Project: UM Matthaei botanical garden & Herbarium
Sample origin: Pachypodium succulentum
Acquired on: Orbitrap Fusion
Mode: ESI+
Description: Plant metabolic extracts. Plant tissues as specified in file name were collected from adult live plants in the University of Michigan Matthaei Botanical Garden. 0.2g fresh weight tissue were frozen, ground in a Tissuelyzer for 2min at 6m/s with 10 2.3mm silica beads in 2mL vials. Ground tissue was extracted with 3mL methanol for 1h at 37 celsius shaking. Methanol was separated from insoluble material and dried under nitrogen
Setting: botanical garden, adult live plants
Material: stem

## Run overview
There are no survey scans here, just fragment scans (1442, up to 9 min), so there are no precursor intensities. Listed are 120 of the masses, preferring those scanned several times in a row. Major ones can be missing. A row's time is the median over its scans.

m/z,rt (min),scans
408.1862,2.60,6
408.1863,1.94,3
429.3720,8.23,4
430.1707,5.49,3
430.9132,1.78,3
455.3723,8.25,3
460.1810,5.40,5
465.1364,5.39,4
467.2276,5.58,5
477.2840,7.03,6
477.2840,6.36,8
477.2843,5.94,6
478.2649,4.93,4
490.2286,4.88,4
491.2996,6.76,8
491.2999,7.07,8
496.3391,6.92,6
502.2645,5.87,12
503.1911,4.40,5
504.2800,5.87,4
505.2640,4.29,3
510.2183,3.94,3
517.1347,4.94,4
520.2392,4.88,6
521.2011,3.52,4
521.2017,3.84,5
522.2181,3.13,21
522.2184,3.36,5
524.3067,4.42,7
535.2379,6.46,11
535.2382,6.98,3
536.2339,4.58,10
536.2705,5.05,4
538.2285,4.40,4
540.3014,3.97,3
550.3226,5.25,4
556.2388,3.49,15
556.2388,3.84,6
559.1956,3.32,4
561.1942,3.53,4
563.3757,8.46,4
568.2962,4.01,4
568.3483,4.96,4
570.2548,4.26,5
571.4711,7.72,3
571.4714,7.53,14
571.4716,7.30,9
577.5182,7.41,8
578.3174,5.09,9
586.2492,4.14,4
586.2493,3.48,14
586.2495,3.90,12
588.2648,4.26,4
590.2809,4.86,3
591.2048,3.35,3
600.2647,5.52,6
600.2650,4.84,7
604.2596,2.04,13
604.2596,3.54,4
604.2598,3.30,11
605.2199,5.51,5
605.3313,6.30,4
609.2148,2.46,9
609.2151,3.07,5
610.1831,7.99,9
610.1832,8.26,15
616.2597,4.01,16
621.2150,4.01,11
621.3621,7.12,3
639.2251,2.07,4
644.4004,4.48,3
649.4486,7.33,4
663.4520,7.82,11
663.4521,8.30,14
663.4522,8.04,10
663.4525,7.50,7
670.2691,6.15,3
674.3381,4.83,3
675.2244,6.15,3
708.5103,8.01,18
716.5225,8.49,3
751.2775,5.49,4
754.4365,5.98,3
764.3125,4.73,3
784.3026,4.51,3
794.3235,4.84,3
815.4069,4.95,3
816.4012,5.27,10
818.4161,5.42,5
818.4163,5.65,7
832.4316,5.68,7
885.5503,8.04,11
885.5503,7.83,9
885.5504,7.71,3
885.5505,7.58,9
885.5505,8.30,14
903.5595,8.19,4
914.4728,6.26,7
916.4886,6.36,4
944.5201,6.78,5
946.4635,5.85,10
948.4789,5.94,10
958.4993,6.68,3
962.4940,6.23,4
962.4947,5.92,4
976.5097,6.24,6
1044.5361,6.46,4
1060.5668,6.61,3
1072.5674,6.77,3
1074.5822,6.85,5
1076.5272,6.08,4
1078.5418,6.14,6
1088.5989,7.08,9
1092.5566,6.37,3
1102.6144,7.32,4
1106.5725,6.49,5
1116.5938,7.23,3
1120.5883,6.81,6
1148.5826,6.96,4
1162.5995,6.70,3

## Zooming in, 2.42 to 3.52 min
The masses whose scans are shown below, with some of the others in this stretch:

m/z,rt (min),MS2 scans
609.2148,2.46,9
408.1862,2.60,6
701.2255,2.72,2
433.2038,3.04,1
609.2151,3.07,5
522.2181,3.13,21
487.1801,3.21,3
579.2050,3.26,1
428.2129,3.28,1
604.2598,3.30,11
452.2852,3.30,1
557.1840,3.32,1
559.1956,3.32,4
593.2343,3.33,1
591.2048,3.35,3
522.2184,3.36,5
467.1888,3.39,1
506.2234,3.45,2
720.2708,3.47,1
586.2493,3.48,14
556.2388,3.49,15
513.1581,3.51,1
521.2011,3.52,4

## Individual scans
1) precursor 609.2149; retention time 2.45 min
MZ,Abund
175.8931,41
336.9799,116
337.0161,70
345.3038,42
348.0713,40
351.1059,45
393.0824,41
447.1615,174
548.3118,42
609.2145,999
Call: Assigned product ions: 447.1615 C21H28NaO9+, 393.0824 C18H17O10+, 337.0161 C12H10NaO10+, 336.9799 C11H6NaO11+. Tentative composition C27H38NaO14+. Confidence 0.84.

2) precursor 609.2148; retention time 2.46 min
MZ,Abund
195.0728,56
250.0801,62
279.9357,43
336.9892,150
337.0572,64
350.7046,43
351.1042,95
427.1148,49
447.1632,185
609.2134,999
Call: Tentative composition C27H38NaO14+. This scan alone may not settle the call.

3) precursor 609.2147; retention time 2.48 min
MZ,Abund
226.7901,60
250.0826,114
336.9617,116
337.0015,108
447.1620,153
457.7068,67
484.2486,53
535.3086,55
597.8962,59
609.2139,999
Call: Assigned ions: 447.1620 C21H28NaO9+, 337.0015 C8H10NaO13+. Tentative composition C27H38NaO14+.

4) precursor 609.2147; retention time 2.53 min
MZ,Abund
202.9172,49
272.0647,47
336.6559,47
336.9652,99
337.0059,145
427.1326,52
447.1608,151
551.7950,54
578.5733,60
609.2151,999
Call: Tentative composition C27H38NaO14+.

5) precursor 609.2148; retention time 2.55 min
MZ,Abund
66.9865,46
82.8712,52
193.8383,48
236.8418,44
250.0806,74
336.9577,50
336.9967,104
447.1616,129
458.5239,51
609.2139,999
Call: Tentative composition C27H38NaO14+.

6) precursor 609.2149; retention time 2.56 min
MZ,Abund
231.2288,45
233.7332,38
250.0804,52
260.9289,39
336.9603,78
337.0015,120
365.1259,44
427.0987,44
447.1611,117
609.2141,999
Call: Tentative composition C27H38NaO14+. This scan alone may not settle the call. Confidence 0.78.

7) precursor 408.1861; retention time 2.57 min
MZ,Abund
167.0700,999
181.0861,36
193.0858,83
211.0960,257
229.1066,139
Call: [M+NH4]+ of C17H26O10; a weak lead is COc1cc(CC(O)CO)cc(OC)c1OC1OC(CO)C(O)C(O)C1O or something close to it. Confidence 0.52.
Structure candidates for C17H26O10 [M+NH4]+, most likely first: 0.32 COc1cc(CC(O)CO)cc(OC)c1OC1OC(CO)C(O)C(O)C1O; 0.10 Todatriol glucoside, COc1cc(CC(O)COC2OC(CO)C(O)C(O)C2O)cc(O)c1OC; 0.06 COc1cc(CC(O)COC2OC(CO)C(O)C(O)C2O)cc(OC)c1O; 0.52 other

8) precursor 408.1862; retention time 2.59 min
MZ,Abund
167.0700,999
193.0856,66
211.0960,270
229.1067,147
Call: Assigned ions: 229.1067 C11H17O5+, 211.0960 C11H15O4+, 193.0856 C11H13O3+, 167.0700 C9H11O3+. [M+NH4]+ of C17H26O10; a weak lead is COc1cc(CC(O)CO)cc(OC)c1OC1OC(CO)C(O)C(O)C1O or something close to it. Confidence 0.52.
Structure candidates for C17H26O10 [M+NH4]+, most likely first: 0.33 COc1cc(CC(O)CO)cc(OC)c1OC1OC(CO)C(O)C(O)C1O; 0.10 Todatriol glucoside, COc1cc(CC(O)COC2OC(CO)C(O)C(O)C2O)cc(O)c1OC; 0.06 COc1cc(CC(O)COC2OC(CO)C(O)C(O)C2O)cc(OC)c1O; 0.51 other

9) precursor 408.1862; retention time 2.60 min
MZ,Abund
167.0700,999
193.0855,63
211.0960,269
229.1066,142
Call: Assigned product ions: 211.0960 C11H15O4+, 167.0700 C9H11O3+. [M+NH4]+ of C17H26O10; a weak lead is COc1cc(CC(O)CO)cc(OC)c1OC1OC(CO)C(O)C(O)C1O or something close to it. Confidence 0.52.
Structure candidates for C17H26O10 [M+NH4]+, most likely first: 0.33 COc1cc(CC(O)CO)cc(OC)c1OC1OC(CO)C(O)C(O)C1O; 0.10 Todatriol glucoside, COc1cc(CC(O)COC2OC(CO)C(O)C(O)C2O)cc(O)c1OC; 0.06 COc1cc(CC(O)COC2OC(CO)C(O)C(O)C2O)cc(OC)c1O; 0.51 other

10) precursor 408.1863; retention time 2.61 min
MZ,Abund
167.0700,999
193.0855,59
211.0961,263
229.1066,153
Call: Assigned product ions: 211.0961 C11H15O4+, 167.0700 C9H11O3+. [M+NH4]+ of C17H26O10; a weak lead is COc1cc(CC(O)CO)cc(OC)c1OC1OC(CO)C(O)C(O)C1O or something close to it. Confidence 0.52.
Structure candidates for C17H26O10 [M+NH4]+, most likely first: 0.33 COc1cc(CC(O)CO)cc(OC)c1OC1OC(CO)C(O)C(O)C1O; 0.10 Todatriol glucoside, COc1cc(CC(O)COC2OC(CO)C(O)C(O)C2O)cc(O)c1OC; 0.06 COc1cc(CC(O)COC2OC(CO)C(O)C(O)C2O)cc(OC)c1O; 0.51 other

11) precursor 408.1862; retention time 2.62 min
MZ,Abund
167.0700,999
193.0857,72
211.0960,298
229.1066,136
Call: Assigned product ions: 229.1066 C11H17O5+, 211.0960 C11H15O4+, 167.0700 C9H11O3+. [M+NH4]+ of C17H26O10; a weak lead is COc1cc(CC(O)CO)cc(OC)c1OC1OC(CO)C(O)C(O)C1O or something close to it. Confidence 0.52.
Structure candidates for C17H26O10 [M+NH4]+, most likely first: 0.33 COc1cc(CC(O)CO)cc(OC)c1OC1OC(CO)C(O)C(O)C1O; 0.10 Todatriol glucoside, COc1cc(CC(O)COC2OC(CO)C(O)C(O)C2O)cc(O)c1OC; 0.06 COc1cc(CC(O)COC2OC(CO)C(O)C(O)C2O)cc(OC)c1O; 0.51 other

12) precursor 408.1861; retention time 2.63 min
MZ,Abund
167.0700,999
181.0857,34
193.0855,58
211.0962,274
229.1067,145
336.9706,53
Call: Assigned ions: 211.0962 C11H15O4+, 167.0700 C9H11O3+. [M+NH4]+ of C17H26O10; a weak lead is COc1cc(CC(O)CO)cc(OC)c1OC1OC(CO)C(O)C(O)C1O or something close to it. Confidence 0.52.
Structure candidates for C17H26O10 [M+NH4]+, most likely first: 0.32 COc1cc(CC(O)CO)cc(OC)c1OC1OC(CO)C(O)C(O)C1O; 0.10 Todatriol glucoside, COc1cc(CC(O)COC2OC(CO)C(O)C(O)C2O)cc(O)c1OC; 0.06 COc1cc(CC(O)COC2OC(CO)C(O)C(O)C2O)cc(OC)c1O; 0.52 other

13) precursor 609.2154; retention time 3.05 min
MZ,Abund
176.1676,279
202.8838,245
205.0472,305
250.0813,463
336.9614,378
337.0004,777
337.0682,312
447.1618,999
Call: Fragments: 447.1618 C21H28NaO9+, 337.0004 C8H10NaO13+, 205.0472 C9H10NaO4+. Tentative composition C27H38NaO14+. Confidence 0.76.

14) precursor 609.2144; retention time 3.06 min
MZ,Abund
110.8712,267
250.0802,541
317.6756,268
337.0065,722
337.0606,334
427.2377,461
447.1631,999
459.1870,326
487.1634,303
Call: Fragment formulas: 459.1870 C21H31O11+, 337.0606 C8H17O14+. Tentative composition C27H38NaO14+. Confidence 0.51.

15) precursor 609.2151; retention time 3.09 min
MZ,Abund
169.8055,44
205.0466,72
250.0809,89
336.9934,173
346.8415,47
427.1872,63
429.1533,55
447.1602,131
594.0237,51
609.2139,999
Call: Assigned ions: 447.1602 C21H28NaO9+, 429.1533 C21H26NaO8+, 205.0466 C9H10NaO4+. Tentative composition C27H38NaO14+. Confidence 0.74.

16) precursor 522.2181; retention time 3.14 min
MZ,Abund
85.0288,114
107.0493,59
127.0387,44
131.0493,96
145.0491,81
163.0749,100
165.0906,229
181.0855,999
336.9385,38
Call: Fragments: 181.0855 C10H13O3+, 165.0906 C10H13O2+, 163.0749 C10H11O2+, 131.0493 C9H7O+, 107.0493 C7H7O+, 85.0288 C4H5O2+. Likely formula C22H32O13 ([M+NH4]+, ion C22H36NO13+). Confidence 0.98.

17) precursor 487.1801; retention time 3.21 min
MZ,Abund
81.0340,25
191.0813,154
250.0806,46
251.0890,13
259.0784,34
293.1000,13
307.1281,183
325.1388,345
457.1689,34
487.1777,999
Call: Tentative composition C22H31O12+. This ion alone may not settle the call.

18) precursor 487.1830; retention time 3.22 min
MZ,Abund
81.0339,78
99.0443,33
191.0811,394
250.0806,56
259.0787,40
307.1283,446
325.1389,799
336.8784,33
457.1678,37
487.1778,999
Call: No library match. Ranked ion formulas (unconfirmed): C24H31N4O3S2+, score 0.08. Low-mass fragments fit 81.0339 C5H5O+.

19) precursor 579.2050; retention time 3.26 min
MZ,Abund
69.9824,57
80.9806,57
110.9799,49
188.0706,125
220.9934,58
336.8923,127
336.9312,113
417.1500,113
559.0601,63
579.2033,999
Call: Tentative composition C26H36NaO13+. This scan alone may not settle the call.

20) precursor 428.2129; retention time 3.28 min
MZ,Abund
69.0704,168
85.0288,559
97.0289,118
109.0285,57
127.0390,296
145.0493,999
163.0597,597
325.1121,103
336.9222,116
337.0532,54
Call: Peaks explained: 163.0597 C6H11O5+, 127.0390 C6H7O3+, 85.0288 C4H5O2+, 69.0704 C5H9+. Likely formula C17H30O11 ([M+NH4]+, ion C17H34NO11+). Confidence 0.98. Class: Fatty Acyls.
Structure candidates for C17H30O11 [M+NH4]+, most likely first: 0.27 CC(C)=CCOC1OC(COC2OC(CO)C(O)C(O)C2O)C(O)C(O)C1O; 0.03 Lentztrehalose B, CC(C)=CCOC1C(CO)OC(OC2OC(CO)C(O)C(O)C2O)C(O)C1O; 0.70 other

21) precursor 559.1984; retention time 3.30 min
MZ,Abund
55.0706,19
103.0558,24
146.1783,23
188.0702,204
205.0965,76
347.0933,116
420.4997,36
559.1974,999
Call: Tentative composition C23H36NaO14+. This ion alone may not settle the call.

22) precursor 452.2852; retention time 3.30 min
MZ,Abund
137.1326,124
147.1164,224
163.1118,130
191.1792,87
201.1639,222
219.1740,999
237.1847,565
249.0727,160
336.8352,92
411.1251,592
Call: Assigned product ions: 237.1847 C15H25O2+, 219.1740 C15H23O+, 201.1639 C15H21+, 147.1164 C11H15+. Likely formula C21H38O9 ([M+NH4]+, ion C21H42NO9+). Confidence 0.89.
Structure candidates for C21H38O9 [M+NH4]+, most likely first: 0.16 CC(C)(O)C1CCC2(C)C(OC3OC(CO)C(O)C(O)C3O)CC(O)C(C)(O)C2C1; 0.08 CC(C)(O)C1CCC2(C)C(O)CCC(C)(O)C2C1OC1OC(CO)C(O)C(O)C1O; 0.76 other

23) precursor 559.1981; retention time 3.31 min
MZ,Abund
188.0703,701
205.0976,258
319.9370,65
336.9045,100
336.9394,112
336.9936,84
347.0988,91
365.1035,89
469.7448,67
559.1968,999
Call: Tentative composition C23H36NaO14+. This ion alone may not settle the call.

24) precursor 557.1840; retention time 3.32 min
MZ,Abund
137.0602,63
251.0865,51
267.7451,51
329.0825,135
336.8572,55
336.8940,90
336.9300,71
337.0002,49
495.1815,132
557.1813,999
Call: Fragment formulas: 495.1815 C22H32NaO11+, 337.0002 C8H10NaO13+, 329.0825 C12H18NaO9+, 137.0602 C8H9O2+. Tentative composition C23H34NaO14+.

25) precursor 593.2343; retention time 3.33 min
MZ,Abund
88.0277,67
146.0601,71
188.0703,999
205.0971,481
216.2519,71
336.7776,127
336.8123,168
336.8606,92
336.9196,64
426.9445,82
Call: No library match. Ranked ion formulas (unconfirmed): C28H37N2O12+, score 0.21.

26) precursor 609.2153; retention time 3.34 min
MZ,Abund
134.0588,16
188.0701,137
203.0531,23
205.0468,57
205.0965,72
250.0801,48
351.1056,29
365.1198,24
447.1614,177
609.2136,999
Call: Tentative composition C27H38NaO14+. This ion alone may not settle the call. Confidence 0.70.

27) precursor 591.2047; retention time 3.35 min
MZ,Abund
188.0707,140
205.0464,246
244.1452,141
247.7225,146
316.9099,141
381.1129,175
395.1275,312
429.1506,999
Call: Tentative composition C27H36NaO13+. This scan alone may not settle the call. Confidence 0.85.

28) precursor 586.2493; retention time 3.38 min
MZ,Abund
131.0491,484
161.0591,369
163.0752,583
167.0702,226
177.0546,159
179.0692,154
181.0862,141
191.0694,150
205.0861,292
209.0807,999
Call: Assigned ions: 209.0807 C11H13O4+, 205.0861 C12H13O3+, 167.0702 C9H11O3+, 163.0752 C10H11O2+, 161.0591 C10H9O2+, 131.0491 C9H7O+. [M+NH4]+ of C27H36O13; a weak lead is COc1cc(C=CCO)ccc1OC(CO)C(OC1OC(CO)C(O)C(O)C1O)c1cc(OC)c(O)c(OC)c1 or something close to it. Confidence 0.52.
Structure candidates for C27H36O13 [M+NH4]+, most likely first: 0.15 COc1cc(C=CCO)ccc1OC(CO)C(OC1OC(CO)C(O)C(O)C1O)c1cc(OC)c(O)c(OC)c1; 0.07 COc1cc(C=CCO)ccc1OC(CO)C(O)c1cc(OC)c(OC2OC(CO)C(O)C(O)C2O)c(OC)c1; 0.04 Guaiacylglycerol beta-sinapyl ether 7-O-glucoside, COc1cc(C(OC2OC(CO)C(O)C(O)C2O)C(CO)Oc2c(OC)cc(C=CCO)cc2OC)ccc1O; 0.03 Citrusin B, COc1cc(C(O)C(CO)Oc2c(OC)cc(C=CCO)cc2OC)ccc1OC1OC(CO)C(O)C(O)C1O; 0.71 other

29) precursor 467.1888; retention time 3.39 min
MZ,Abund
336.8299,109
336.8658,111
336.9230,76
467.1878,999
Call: Composition C21H32NaO10+; not identified further. This scan alone may not settle the call.

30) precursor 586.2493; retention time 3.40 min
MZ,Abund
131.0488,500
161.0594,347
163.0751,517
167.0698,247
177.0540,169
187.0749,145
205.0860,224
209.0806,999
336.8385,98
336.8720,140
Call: Fragment formulas: 209.0806 C11H13O4+, 163.0751 C10H11O2+. [M+NH4]+ of C27H36O13; a weak lead is COc1cc(C=CCO)ccc1OC(CO)C(OC1OC(CO)C(O)C(O)C1O)c1cc(OC)c(O)c(OC)c1 or something close to it. Confidence 0.52.
Structure candidates for C27H36O13 [M+NH4]+, most likely first: 0.15 COc1cc(C=CCO)ccc1OC(CO)C(OC1OC(CO)C(O)C(O)C1O)c1cc(OC)c(O)c(OC)c1; 0.07 COc1cc(C=CCO)ccc1OC(CO)C(O)c1cc(OC)c(OC2OC(CO)C(O)C(O)C2O)c(OC)c1; 0.04 Guaiacylglycerol beta-sinapyl ether 7-O-glucoside, COc1cc(C(OC2OC(CO)C(O)C(O)C2O)C(CO)Oc2c(OC)cc(C=CCO)cc2OC)ccc1O; 0.03 Citrusin B, COc1cc(C(O)C(CO)Oc2c(OC)cc(C=CCO)cc2OC)ccc1OC1OC(CO)C(O)C(O)C1O; 0.71 other

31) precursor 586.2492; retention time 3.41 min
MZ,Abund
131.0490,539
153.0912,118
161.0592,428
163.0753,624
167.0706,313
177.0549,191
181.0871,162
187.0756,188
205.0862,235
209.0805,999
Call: Fragment formulas: 209.0805 C11H13O4+, 205.0862 C12H13O3+, 167.0706 C9H11O3+, 163.0753 C10H11O2+, 161.0592 C10H9O2+, 131.0490 C9H7O+. [M+NH4]+ of C27H36O13; a weak lead is COc1cc(C=CCO)ccc1OC(CO)C(OC1OC(CO)C(O)C(O)C1O)c1cc(OC)c(O)c(OC)c1 or something close to it. Confidence 0.52.
Structure candidates for C27H36O13 [M+NH4]+, most likely first: 0.15 COc1cc(C=CCO)ccc1OC(CO)C(OC1OC(CO)C(O)C(O)C1O)c1cc(OC)c(O)c(OC)c1; 0.07 COc1cc(C=CCO)ccc1OC(CO)C(O)c1cc(OC)c(OC2OC(CO)C(O)C(O)C2O)c(OC)c1; 0.04 Guaiacylglycerol beta-sinapyl ether 7-O-glucoside, COc1cc(C(OC2OC(CO)C(O)C(O)C2O)C(CO)Oc2c(OC)cc(C=CCO)cc2OC)ccc1O; 0.03 Citrusin B, COc1cc(C(O)C(CO)Oc2c(OC)cc(C=CCO)cc2OC)ccc1OC1OC(CO)C(O)C(O)C1O; 0.71 other

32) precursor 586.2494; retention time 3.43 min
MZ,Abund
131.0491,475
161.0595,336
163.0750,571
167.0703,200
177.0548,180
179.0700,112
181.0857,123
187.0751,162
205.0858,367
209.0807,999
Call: Fragments: 209.0807 C11H13O4+, 163.0750 C10H11O2+. [M+NH4]+ of C27H36O13; a weak lead is COc1cc(C=CCO)ccc1OC(CO)C(OC1OC(CO)C(O)C(O)C1O)c1cc(OC)c(O)c(OC)c1 or something close to it. Confidence 0.52.
Structure candidates for C27H36O13 [M+NH4]+, most likely first: 0.15 COc1cc(C=CCO)ccc1OC(CO)C(OC1OC(CO)C(O)C(O)C1O)c1cc(OC)c(O)c(OC)c1; 0.07 COc1cc(C=CCO)ccc1OC(CO)C(O)c1cc(OC)c(OC2OC(CO)C(O)C(O)C2O)c(OC)c1; 0.04 Guaiacylglycerol beta-sinapyl ether 7-O-glucoside, COc1cc(C(OC2OC(CO)C(O)C(O)C2O)C(CO)Oc2c(OC)cc(C=CCO)cc2OC)ccc1O; 0.03 Citrusin B, COc1cc(C(O)C(CO)Oc2c(OC)cc(C=CCO)cc2OC)ccc1OC1OC(CO)C(O)C(O)C1O; 0.71 other

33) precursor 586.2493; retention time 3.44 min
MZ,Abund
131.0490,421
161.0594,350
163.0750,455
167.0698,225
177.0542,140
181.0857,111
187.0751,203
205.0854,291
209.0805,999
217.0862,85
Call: Assigned ions: 209.0805 C11H13O4+, 163.0750 C10H11O2+, 131.0490 C9H7O+. [M+NH4]+ of C27H36O13; a weak lead is COc1cc(C=CCO)ccc1OC(CO)C(OC1OC(CO)C(O)C(O)C1O)c1cc(OC)c(O)c(OC)c1 or something close to it. Confidence 0.52.
Structure candidates for C27H36O13 [M+NH4]+, most likely first: 0.15 COc1cc(C=CCO)ccc1OC(CO)C(OC1OC(CO)C(O)C(O)C1O)c1cc(OC)c(O)c(OC)c1; 0.07 COc1cc(C=CCO)ccc1OC(CO)C(O)c1cc(OC)c(OC2OC(CO)C(O)C(O)C2O)c(OC)c1; 0.04 Guaiacylglycerol beta-sinapyl ether 7-O-glucoside, COc1cc(C(OC2OC(CO)C(O)C(O)C2O)C(CO)Oc2c(OC)cc(C=CCO)cc2OC)ccc1O; 0.03 Citrusin B, COc1cc(C(O)C(CO)Oc2c(OC)cc(C=CCO)cc2OC)ccc1OC1OC(CO)C(O)C(O)C1O; 0.71 other

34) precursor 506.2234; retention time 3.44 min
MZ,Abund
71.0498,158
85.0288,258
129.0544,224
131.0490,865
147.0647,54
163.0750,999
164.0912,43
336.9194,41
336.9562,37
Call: Likely formula C22H32O12 ([M+NH4]+, ion C22H36NO12+). Confidence 0.99.
Structure candidates for C22H32O12 [M+NH4]+, most likely first: 0.19 COc1cc(C=CCO)ccc1OC1OC(COC2OC(C)C(O)C(O)C2O)C(O)C(O)C1O; 0.81 other

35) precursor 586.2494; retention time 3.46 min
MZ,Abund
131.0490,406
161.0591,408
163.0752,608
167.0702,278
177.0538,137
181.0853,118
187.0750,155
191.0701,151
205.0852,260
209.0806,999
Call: Assigned ions: 209.0806 C11H13O4+, 163.0752 C10H11O2+, 161.0591 C10H9O2+, 131.0490 C9H7O+. [M+NH4]+ of C27H36O13; a weak lead is COc1cc(C=CCO)ccc1OC(CO)C(OC1OC(CO)C(O)C(O)C1O)c1cc(OC)c(O)c(OC)c1 or something close to it. Confidence 0.52.
Structure candidates for C27H36O13 [M+NH4]+, most likely first: 0.15 COc1cc(C=CCO)ccc1OC(CO)C(OC1OC(CO)C(O)C(O)C1O)c1cc(OC)c(O)c(OC)c1; 0.07 COc1cc(C=CCO)ccc1OC(CO)C(O)c1cc(OC)c(OC2OC(CO)C(O)C(O)C2O)c(OC)c1; 0.04 Guaiacylglycerol beta-sinapyl ether 7-O-glucoside, COc1cc(C(OC2OC(CO)C(O)C(O)C2O)C(CO)Oc2c(OC)cc(C=CCO)cc2OC)ccc1O; 0.03 Citrusin B, COc1cc(C(O)C(CO)Oc2c(OC)cc(C=CCO)cc2OC)ccc1OC1OC(CO)C(O)C(O)C1O; 0.71 other

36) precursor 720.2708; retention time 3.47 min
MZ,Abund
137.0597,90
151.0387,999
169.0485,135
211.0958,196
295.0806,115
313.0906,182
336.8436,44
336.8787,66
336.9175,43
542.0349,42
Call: Fragment formulas: 211.0958 C11H15O4+, 151.0387 C8H7O3+. Likely formula C31H42O18 ([M+NH4]+, ion C31H46NO18+). Confidence 0.81.
Structure candidates for C31H42O18 [M+NH4]+, most likely first: 0.09 CC=C1C(OC2OC(CO)C(O)C(O)C2O)OC=C(C(=O)OC)C1CC(=O)OCCc1ccc(O)c(OC2OC(CO)C(O)C(O)C2O)c1; 0.05 CC=C1C(OC2OC(CO)C(O)C(O)C2O)OC=C(C(=O)OC)C1CC(=O)OCCc1ccc(OC2OC(CO)C(O)C(O)C2O)c(O)c1; 0.86 other

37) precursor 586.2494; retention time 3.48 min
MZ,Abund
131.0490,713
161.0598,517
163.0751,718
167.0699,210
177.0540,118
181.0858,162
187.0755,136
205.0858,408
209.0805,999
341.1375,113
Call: Peaks explained: 209.0805 C11H13O4+, 163.0751 C10H11O2+. [M+NH4]+ of C27H36O13; a weak lead is COc1cc(C=CCO)ccc1OC(CO)C(OC1OC(CO)C(O)C(O)C1O)c1cc(OC)c(O)c(OC)c1 or something close to it. Confidence 0.52.
Structure candidates for C27H36O13 [M+NH4]+, most likely first: 0.15 COc1cc(C=CCO)ccc1OC(CO)C(OC1OC(CO)C(O)C(O)C1O)c1cc(OC)c(O)c(OC)c1; 0.07 COc1cc(C=CCO)ccc1OC(CO)C(O)c1cc(OC)c(OC2OC(CO)C(O)C(O)C2O)c(OC)c1; 0.04 Guaiacylglycerol beta-sinapyl ether 7-O-glucoside, COc1cc(C(OC2OC(CO)C(O)C(O)C2O)C(CO)Oc2c(OC)cc(C=CCO)cc2OC)ccc1O; 0.03 Citrusin B, COc1cc(C(O)C(CO)Oc2c(OC)cc(C=CCO)cc2OC)ccc1OC1OC(CO)C(O)C(O)C1O; 0.71 other

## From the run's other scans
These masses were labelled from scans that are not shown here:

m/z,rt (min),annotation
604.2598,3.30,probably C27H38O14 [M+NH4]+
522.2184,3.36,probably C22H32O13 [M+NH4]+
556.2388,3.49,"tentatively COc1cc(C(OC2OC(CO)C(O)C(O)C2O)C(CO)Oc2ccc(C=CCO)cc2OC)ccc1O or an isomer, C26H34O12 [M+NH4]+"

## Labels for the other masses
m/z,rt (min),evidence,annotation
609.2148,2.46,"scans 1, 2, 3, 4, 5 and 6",tentatively C27H38NaO14+
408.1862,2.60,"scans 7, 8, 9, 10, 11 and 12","tentatively COc1cc(CC(O)CO)cc(OC)c1OC1OC(CO)C(O)C(O)C1O or an isomer, C17H26O10 [M+NH4]+"
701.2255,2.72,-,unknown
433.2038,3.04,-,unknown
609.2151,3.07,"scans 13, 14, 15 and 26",tentatively C27H38NaO14+
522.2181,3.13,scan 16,probably C22H32O13 [M+NH4]+
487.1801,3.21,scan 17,tentatively C22H31O12+
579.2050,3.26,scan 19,tentatively C26H36NaO13+
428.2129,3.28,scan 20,probably C17H30O11 [M+NH4]+
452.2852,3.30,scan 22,probably C21H38O9 [M+NH4]+
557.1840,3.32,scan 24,tentatively C23H34NaO14+
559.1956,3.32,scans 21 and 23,tentatively C23H36NaO14+
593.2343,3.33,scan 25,unknown
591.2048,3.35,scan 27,tentatively C27H36NaO13+
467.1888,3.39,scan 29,probably C21H32NaO10+
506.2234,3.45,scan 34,probably C22H32O12 [M+NH4]+
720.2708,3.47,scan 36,probably C31H42O18 [M+NH4]+
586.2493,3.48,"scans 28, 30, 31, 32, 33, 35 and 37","tentatively COc1cc(C=CCO)ccc1OC(CO)C(OC1OC(CO)C(O)C(O)C1O)c1cc(OC)c(O)c(OC)c1 or an isomer, C27H36O13 [M+NH4]+"
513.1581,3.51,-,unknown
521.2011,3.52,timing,probably [M+H-H2O]+ of the molecule that gives 556.2388 (C26H34O12)

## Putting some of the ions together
- At 3.49 min, 2 masses probably come from one molecule, tentatively COc1cc(C(OC2OC(CO)C(O)C(O)C2O)C(CO)Oc2ccc(C=CCO)cc2OC)ccc1O or an isomer (C26H34O12): 556.2388 [M+NH4]+ and 521.2011 [M+H-H2O]+.